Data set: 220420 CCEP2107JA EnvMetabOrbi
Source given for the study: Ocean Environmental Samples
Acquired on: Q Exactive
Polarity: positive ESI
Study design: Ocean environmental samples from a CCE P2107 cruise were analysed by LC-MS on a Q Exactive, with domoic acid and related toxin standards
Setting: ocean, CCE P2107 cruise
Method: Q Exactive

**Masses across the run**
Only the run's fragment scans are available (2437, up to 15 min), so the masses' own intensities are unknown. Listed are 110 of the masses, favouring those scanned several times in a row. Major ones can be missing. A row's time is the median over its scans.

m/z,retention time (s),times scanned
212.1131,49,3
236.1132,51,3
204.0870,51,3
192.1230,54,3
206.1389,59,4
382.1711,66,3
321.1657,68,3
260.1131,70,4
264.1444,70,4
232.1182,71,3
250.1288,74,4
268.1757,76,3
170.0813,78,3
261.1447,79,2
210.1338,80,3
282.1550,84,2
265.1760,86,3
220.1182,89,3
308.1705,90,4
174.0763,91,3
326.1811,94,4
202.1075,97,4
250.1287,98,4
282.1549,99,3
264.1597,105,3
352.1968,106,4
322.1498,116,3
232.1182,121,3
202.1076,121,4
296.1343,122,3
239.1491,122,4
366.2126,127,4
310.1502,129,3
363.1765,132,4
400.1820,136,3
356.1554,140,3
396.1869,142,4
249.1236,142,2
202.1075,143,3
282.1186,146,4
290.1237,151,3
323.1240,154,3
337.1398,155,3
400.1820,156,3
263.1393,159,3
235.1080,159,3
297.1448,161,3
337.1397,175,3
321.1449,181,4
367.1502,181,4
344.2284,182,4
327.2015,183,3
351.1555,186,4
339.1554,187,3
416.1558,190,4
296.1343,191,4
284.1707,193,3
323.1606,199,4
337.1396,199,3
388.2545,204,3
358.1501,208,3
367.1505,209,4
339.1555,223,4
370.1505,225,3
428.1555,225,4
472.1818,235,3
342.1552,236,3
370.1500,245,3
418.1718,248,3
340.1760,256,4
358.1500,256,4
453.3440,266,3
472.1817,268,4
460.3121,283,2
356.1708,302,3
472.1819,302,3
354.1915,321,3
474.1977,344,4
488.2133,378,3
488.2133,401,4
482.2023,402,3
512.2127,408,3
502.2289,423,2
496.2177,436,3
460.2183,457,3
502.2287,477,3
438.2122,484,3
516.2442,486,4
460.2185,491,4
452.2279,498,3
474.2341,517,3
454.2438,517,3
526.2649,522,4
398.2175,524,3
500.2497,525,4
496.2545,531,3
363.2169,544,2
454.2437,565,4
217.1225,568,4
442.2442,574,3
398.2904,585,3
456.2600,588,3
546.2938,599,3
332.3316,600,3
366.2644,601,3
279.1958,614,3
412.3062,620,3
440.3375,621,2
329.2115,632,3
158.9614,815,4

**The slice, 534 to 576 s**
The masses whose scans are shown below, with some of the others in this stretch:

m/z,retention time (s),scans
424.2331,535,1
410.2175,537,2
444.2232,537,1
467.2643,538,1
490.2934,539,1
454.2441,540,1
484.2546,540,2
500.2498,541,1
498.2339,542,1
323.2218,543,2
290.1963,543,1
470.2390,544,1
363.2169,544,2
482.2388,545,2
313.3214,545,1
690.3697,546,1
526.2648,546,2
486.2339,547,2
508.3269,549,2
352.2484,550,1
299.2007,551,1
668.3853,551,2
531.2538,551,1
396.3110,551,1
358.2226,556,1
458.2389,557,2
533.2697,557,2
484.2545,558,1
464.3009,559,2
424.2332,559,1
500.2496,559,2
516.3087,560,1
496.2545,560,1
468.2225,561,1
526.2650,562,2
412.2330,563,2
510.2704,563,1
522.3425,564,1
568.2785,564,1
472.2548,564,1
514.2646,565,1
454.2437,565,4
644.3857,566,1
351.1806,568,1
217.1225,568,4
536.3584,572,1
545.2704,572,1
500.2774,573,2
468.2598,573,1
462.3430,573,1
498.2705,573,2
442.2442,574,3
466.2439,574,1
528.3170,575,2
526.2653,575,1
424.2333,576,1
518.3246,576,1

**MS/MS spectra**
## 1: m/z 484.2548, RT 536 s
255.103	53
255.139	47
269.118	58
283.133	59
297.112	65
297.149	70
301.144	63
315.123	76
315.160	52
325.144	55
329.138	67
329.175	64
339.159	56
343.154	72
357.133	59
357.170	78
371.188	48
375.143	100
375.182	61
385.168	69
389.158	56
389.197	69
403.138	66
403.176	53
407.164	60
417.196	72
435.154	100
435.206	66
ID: The ion is C24H38NO9+. A better scan would help confirm this. Much of the strong signal is not assigned to this ion.

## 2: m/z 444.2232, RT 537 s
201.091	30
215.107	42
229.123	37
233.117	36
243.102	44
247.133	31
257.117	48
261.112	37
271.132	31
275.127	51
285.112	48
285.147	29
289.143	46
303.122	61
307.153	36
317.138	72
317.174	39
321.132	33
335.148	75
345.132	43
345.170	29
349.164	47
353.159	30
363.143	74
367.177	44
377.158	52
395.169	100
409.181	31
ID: Likely formula C21H30O9 ([M+NH4]+, ion C21H34NO9+).

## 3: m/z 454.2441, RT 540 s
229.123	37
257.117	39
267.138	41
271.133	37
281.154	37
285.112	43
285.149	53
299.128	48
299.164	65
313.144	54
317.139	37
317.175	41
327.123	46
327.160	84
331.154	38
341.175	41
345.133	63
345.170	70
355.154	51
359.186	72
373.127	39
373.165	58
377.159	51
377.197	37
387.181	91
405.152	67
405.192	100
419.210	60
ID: Likely formula C23H32O8 ([M+NH4]+, ion C23H36NO8+).

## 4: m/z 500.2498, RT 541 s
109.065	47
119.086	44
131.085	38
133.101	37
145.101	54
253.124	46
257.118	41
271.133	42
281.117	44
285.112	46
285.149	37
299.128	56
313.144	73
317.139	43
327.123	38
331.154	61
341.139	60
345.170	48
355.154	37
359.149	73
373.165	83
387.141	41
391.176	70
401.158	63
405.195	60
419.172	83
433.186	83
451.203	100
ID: Likely formula C24H34O10 ([M+NH4]+, ion C24H38NO10+).

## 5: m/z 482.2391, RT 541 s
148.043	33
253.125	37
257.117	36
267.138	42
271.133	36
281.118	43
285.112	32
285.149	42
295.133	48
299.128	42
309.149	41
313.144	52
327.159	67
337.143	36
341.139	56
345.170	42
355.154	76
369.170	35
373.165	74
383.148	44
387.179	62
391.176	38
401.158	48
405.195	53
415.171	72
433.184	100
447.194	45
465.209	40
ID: Likely formula C24H32O9 ([M+NH4]+, ion C24H36NO9+).

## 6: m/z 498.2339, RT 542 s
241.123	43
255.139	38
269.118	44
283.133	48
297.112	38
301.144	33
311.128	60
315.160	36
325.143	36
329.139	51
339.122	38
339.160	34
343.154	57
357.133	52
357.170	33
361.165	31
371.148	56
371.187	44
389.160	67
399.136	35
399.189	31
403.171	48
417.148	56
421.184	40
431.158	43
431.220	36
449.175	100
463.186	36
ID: Ion formula probably C24H36NO10+.

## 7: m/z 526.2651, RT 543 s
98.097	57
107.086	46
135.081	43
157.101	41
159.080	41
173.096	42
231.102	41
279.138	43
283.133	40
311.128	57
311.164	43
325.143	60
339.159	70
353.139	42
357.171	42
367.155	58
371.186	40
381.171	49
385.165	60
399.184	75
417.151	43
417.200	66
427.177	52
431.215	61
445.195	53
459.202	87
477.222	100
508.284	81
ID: The ion is C26H40NO10+. A better scan would help confirm this.

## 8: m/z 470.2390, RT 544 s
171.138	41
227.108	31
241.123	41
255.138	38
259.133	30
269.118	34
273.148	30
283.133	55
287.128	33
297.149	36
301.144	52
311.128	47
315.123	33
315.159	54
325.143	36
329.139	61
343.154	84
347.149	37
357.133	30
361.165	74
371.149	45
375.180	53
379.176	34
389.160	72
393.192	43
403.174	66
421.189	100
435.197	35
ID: Likely formula C23H32O9 ([M+NH4]+, ion C23H36NO9+). Confidence 0.97.
Peaks: 171.138 = C10H19O2+ | 241.123 = C16H17O2+ | 255.138 = C17H19O2+ | 259.133 = C16H19O3+ | 273.148 = C17H21O3+ | 325.143 = C20H21O4+ | 343.154 = C20H23O5+ | 357.133 = C20H21O6+ | 361.165 = C20H25O6+ | 371.149 = C21H23O6+ | 375.180 = C21H27O6+ | 379.176 = C20H27O7+ | 389.160 = C21H25O7+ | 393.192 = C21H29O7+

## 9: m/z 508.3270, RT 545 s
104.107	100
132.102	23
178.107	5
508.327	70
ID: Likely CCC=CCC=CCC=CCC=CCC=CCC(=O)OCC(O)COC(OCC[N+](C)(C)C)C(=O)[O-] or a close isomer (C28H45NO7, [M+H]+). Confidence 0.70.
Peaks: 104.107 = C5H14NO+ | 132.102 = C6H14NO2+ | 178.107 = C7H16NO4+ | 508.327 = precursor

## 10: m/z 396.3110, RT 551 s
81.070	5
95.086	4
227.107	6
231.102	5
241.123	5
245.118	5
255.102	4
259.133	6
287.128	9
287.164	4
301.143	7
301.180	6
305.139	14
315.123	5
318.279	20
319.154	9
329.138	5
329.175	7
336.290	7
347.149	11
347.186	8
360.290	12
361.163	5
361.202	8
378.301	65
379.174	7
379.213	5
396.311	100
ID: The ion is C23H42NO4+. Confidence 1.00.
Peaks: 81.070 = C6H9+ | 95.086 = C7H11+ | 318.279 = C21H36NO+ | 336.290 = C21H38NO2+ | 360.290 = C23H38NO2+ | 378.301 = C23H40NO3+ | 396.311 = precursor

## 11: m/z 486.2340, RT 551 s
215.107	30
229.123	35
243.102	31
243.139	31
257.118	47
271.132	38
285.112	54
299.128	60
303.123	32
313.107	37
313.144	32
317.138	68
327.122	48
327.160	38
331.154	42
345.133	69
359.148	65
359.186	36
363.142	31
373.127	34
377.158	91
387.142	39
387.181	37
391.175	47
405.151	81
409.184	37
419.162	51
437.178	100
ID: Likely formula C23H32O10 ([M+NH4]+, ion C23H36NO10+).

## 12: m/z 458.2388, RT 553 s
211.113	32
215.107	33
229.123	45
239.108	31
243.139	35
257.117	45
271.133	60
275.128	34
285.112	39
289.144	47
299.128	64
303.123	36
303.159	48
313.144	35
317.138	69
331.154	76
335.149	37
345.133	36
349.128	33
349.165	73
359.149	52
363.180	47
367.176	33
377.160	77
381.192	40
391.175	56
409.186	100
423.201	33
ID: Likely formula C22H32O9 ([M+NH4]+, ion C22H36NO9+). Confidence 0.91.
Peaks: 211.113 = C15H15O+ | 215.107 = C14H15O2+ | 229.123 = C15H17O2+ | 243.139 = C16H19O2+ | 313.144 = C19H21O4+ | 331.154 = C19H23O5+ | 345.133 = C19H21O6+ | 349.165 = C19H25O6+ | 359.149 = C20H23O6+ | 363.180 = C20H27O6+ | 367.176 = C19H27O7+ | 377.160 = C20H25O7+ | 381.192 = C20H29O7+ | 391.175 = C21H27O7+ | 409.186 = C21H29O8+

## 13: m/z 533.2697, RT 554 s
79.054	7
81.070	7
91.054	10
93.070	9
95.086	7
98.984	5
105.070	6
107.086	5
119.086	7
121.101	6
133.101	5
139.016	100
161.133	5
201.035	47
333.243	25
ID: Low-mass fragments fit 161.133 C12H17+, 133.101 C10H13+, 121.101 C9H13+, 119.086 C9H11+, 107.086 C8H11+, 105.070 C8H9+, 95.086 C7H11+, 93.070 C7H9+, 91.054 C7H7+, 81.070 C6H9+, 79.054 C6H7+. Ranked ion formulas (unconfirmed): C26H46O7PS+ 0.09. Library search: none.

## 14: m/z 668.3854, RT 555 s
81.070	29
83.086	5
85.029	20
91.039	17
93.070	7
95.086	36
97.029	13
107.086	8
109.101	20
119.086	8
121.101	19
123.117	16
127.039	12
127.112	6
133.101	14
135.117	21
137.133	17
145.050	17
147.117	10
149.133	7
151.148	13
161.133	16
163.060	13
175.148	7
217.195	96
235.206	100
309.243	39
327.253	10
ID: Ion formula probably C31H58NO14+.
Peaks: 81.070 = C6H9+ | 83.086 = C6H11+ | 85.029 = C4H5O2+ | 91.039 = C3H7O3+ | 93.070 = C7H9+ | 95.086 = C7H11+ | 97.029 = C5H5O2+ | 107.086 = C8H11+ | 109.101 = C8H13+ | 119.086 = C9H11+ | 121.101 = C9H13+ | 123.117 = C9H15+ | 127.039 = C6H7O3+ | 127.112 = C8H15O+ | 133.101 = C10H13+ | 135.117 = C10H15+ | 137.133 = C10H17+ | 145.050 = C6H9O4+ | 147.117 = C11H15+ | 149.133 = C11H17+ | 151.148 = C11H19+ | 161.133 = C12H17+ | 163.060 = C6H11O5+ | 175.148 = C13H19+ | 217.195 = C16H25+ | 235.206 = C16H27O+ | 309.243 = C19H33O3+ | 327.253 = C19H35O4+

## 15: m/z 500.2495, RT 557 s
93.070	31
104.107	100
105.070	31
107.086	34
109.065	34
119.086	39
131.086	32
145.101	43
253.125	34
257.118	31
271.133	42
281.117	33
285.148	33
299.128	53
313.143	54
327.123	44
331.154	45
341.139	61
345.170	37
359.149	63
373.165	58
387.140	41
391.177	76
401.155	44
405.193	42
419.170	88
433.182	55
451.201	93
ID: Ion formula probably C24H38NO10+. Confidence 0.89.
Peaks: 93.070 = C7H9+ | 105.070 = C8H9+ | 107.086 = C8H11+ | 109.065 = C7H9O+ | 119.086 = C9H11+ | 131.086 = C10H11+ | 145.101 = C11H13+ | 257.118 = C16H17O3+ | 271.133 = C17H19O3+ | 373.165 = C21H25O6+ | 419.170 = C22H27O8+

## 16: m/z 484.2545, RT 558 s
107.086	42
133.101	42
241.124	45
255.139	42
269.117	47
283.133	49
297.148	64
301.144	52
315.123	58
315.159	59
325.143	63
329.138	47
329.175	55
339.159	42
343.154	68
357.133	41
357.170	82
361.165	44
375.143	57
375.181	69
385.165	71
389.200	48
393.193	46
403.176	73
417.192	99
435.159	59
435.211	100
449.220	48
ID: The ion is C24H38NO9+. A better scan would help confirm this. Much of the strong signal is not assigned to this ion.

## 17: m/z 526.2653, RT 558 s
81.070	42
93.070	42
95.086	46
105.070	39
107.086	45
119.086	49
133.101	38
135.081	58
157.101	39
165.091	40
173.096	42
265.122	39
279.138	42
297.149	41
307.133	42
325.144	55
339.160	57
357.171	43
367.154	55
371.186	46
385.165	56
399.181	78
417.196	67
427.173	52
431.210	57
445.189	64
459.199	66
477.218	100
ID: Likely formula C26H36O10 ([M+NH4]+, ion C26H40NO10+). Confidence 0.96.
Peaks: 81.070 = C6H9+ | 93.070 = C7H9+ | 95.086 = C7H11+ | 105.070 = C8H9+ | 107.086 = C8H11+ | 119.086 = C9H11+ | 133.101 = C10H13+ | 135.081 = C9H11O+ | 157.101 = C12H13+ | 165.091 = C10H13O2+ | 173.096 = C12H13O+ | 265.122 = C18H17O2+ | 279.138 = C19H19O2+ | 399.181 = C23H27O6+

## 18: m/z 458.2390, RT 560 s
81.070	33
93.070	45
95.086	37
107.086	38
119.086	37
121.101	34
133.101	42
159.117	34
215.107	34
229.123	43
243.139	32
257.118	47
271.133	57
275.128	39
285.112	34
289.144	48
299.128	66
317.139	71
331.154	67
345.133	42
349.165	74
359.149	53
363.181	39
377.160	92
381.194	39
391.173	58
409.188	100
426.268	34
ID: Likely formula C22H32O9 ([M+NH4]+, ion C22H36NO9+). Confidence 0.95.
Peaks: 81.070 = C6H9+ | 93.070 = C7H9+ | 95.086 = C7H11+ | 107.086 = C8H11+ | 119.086 = C9H11+ | 121.101 = C9H13+ | 133.101 = C10H13+ | 159.117 = C12H15+ | 215.107 = C14H15O2+ | 229.123 = C15H17O2+ | 243.139 = C16H19O2+ | 331.154 = C19H23O5+ | 345.133 = C19H21O6+ | 349.165 = C19H25O6+ | 359.149 = C20H23O6+ | 363.181 = C20H27O6+ | 377.160 = C20H25O7+

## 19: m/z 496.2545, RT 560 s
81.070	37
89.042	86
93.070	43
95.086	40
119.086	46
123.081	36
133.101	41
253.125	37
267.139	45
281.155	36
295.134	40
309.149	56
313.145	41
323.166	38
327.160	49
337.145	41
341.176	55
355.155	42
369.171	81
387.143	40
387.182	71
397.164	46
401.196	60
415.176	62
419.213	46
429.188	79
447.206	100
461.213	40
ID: Likely formula C25H34O9 ([M+NH4]+, ion C25H38NO9+).

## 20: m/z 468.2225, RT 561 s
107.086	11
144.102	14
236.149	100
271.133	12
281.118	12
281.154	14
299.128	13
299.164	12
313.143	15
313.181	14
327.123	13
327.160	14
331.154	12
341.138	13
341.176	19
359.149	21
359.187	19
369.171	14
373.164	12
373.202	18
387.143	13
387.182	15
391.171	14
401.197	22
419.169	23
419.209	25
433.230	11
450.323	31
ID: Low-mass fragments fit 144.102 C7H14NO2+, 107.086 C8H11+. Formula: undetermined. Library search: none.

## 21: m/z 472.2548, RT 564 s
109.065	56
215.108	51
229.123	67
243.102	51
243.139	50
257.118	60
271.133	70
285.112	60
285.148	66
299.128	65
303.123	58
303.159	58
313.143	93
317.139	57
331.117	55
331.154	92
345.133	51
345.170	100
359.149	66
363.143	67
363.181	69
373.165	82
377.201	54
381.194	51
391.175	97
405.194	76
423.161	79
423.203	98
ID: The ion is C23H38NO9+.

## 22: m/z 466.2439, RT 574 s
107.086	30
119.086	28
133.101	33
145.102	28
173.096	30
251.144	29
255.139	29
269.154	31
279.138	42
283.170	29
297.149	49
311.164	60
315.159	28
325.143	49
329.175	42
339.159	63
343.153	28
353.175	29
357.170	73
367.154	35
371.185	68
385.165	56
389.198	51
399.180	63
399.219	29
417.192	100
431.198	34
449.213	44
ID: Likely formula C24H32O8 ([M+NH4]+, ion C24H36NO8+). Confidence 0.96.
Peaks: 107.086 = C8H11+ | 119.086 = C9H11+ | 133.101 = C10H13+ | 145.102 = C11H13+ | 173.096 = C12H13O+ | 255.139 = C17H19O2+ | 269.154 = C18H21O2+ | 283.170 = C19H23O2+ | 315.159 = C19H23O4+ | 329.175 = C20H25O4+ | 339.159 = C21H23O4+ | 353.175 = C22H25O4+ | 357.170 = C21H25O5+ | 367.154 = C22H23O5+ | 371.185 = C22H27O5+ | 385.165 = C22H25O6+ | 399.180 = C23H27O6+ | 417.192 = C23H29O7+

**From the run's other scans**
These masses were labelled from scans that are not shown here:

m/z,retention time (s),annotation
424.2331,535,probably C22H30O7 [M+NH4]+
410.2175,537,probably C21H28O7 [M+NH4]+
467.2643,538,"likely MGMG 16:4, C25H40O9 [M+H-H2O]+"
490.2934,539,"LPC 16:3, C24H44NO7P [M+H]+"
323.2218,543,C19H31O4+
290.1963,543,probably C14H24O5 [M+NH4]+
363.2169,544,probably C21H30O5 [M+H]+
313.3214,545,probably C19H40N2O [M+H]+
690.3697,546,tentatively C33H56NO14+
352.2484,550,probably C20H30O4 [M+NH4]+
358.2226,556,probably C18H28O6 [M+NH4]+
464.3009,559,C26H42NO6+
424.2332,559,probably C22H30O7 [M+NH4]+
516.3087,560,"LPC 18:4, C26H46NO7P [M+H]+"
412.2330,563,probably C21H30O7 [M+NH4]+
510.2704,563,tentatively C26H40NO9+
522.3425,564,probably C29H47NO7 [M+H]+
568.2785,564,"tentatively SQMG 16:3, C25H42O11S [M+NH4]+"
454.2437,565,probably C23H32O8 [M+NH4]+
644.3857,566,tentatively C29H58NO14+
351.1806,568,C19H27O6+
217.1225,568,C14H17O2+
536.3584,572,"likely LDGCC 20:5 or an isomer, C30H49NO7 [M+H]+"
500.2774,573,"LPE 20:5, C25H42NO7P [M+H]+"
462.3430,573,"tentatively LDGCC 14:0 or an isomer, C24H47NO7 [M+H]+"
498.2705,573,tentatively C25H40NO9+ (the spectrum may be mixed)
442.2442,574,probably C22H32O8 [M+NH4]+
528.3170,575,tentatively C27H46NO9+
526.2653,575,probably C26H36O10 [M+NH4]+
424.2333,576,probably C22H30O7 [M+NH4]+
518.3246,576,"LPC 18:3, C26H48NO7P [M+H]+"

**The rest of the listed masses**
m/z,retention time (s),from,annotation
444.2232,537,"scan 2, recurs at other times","probably C21H30O9 [M+NH4]+ (perhaps background, or a peak's tail)"
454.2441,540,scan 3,probably C23H32O8 [M+NH4]+
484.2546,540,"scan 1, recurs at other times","probably C24H38NO9+ (the spectrum may be mixed) (perhaps background, or a peak's tail)"
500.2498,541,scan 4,probably C24H34O10 [M+NH4]+
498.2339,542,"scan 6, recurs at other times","tentatively C24H36NO10+ (perhaps background, or a peak's tail)"
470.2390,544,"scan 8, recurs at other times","probably C23H32O9 [M+NH4]+ (perhaps background, or a peak's tail)"
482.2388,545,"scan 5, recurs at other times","probably C24H32O9 [M+NH4]+ (perhaps background, or a peak's tail)"
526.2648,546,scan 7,probably C26H40NO10+
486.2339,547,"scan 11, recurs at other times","probably C23H32O10 [M+NH4]+ (perhaps background, or a peak's tail)"
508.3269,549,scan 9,"likely CCC=CCC=CCC=CCC=CCC=CCC(=O)OCC(O)COC(OCC[N+](C)(C)C)C(=O)[O-] or an isomer, C28H45NO7 [M+H]+"
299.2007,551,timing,probably [M+H-2H2O]+ of the molecule that gives 352.2484 (C20H30O4)
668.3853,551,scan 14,tentatively C31H58NO14+
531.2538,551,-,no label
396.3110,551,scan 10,C23H42NO4+
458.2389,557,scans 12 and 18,probably C22H32O9 [M+NH4]+
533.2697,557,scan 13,no label
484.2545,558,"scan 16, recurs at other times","probably C24H38NO9+ (the spectrum may be mixed) (perhaps background, or a peak's tail)"
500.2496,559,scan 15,tentatively C24H38NO10+
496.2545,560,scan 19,probably C25H34O9 [M+NH4]+
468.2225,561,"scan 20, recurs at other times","no label (perhaps background, or a peak's tail)"
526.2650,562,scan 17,probably C26H36O10 [M+NH4]+
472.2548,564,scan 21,probably C23H38NO9+
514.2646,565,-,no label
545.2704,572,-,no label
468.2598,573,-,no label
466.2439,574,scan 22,probably C24H32O8 [M+NH4]+

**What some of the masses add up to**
- At 550 s, 2 masses probably come from one molecule, C20H30O4: 352.2484 [M+NH4]+ and 299.2007 [M+H-2H2O]+.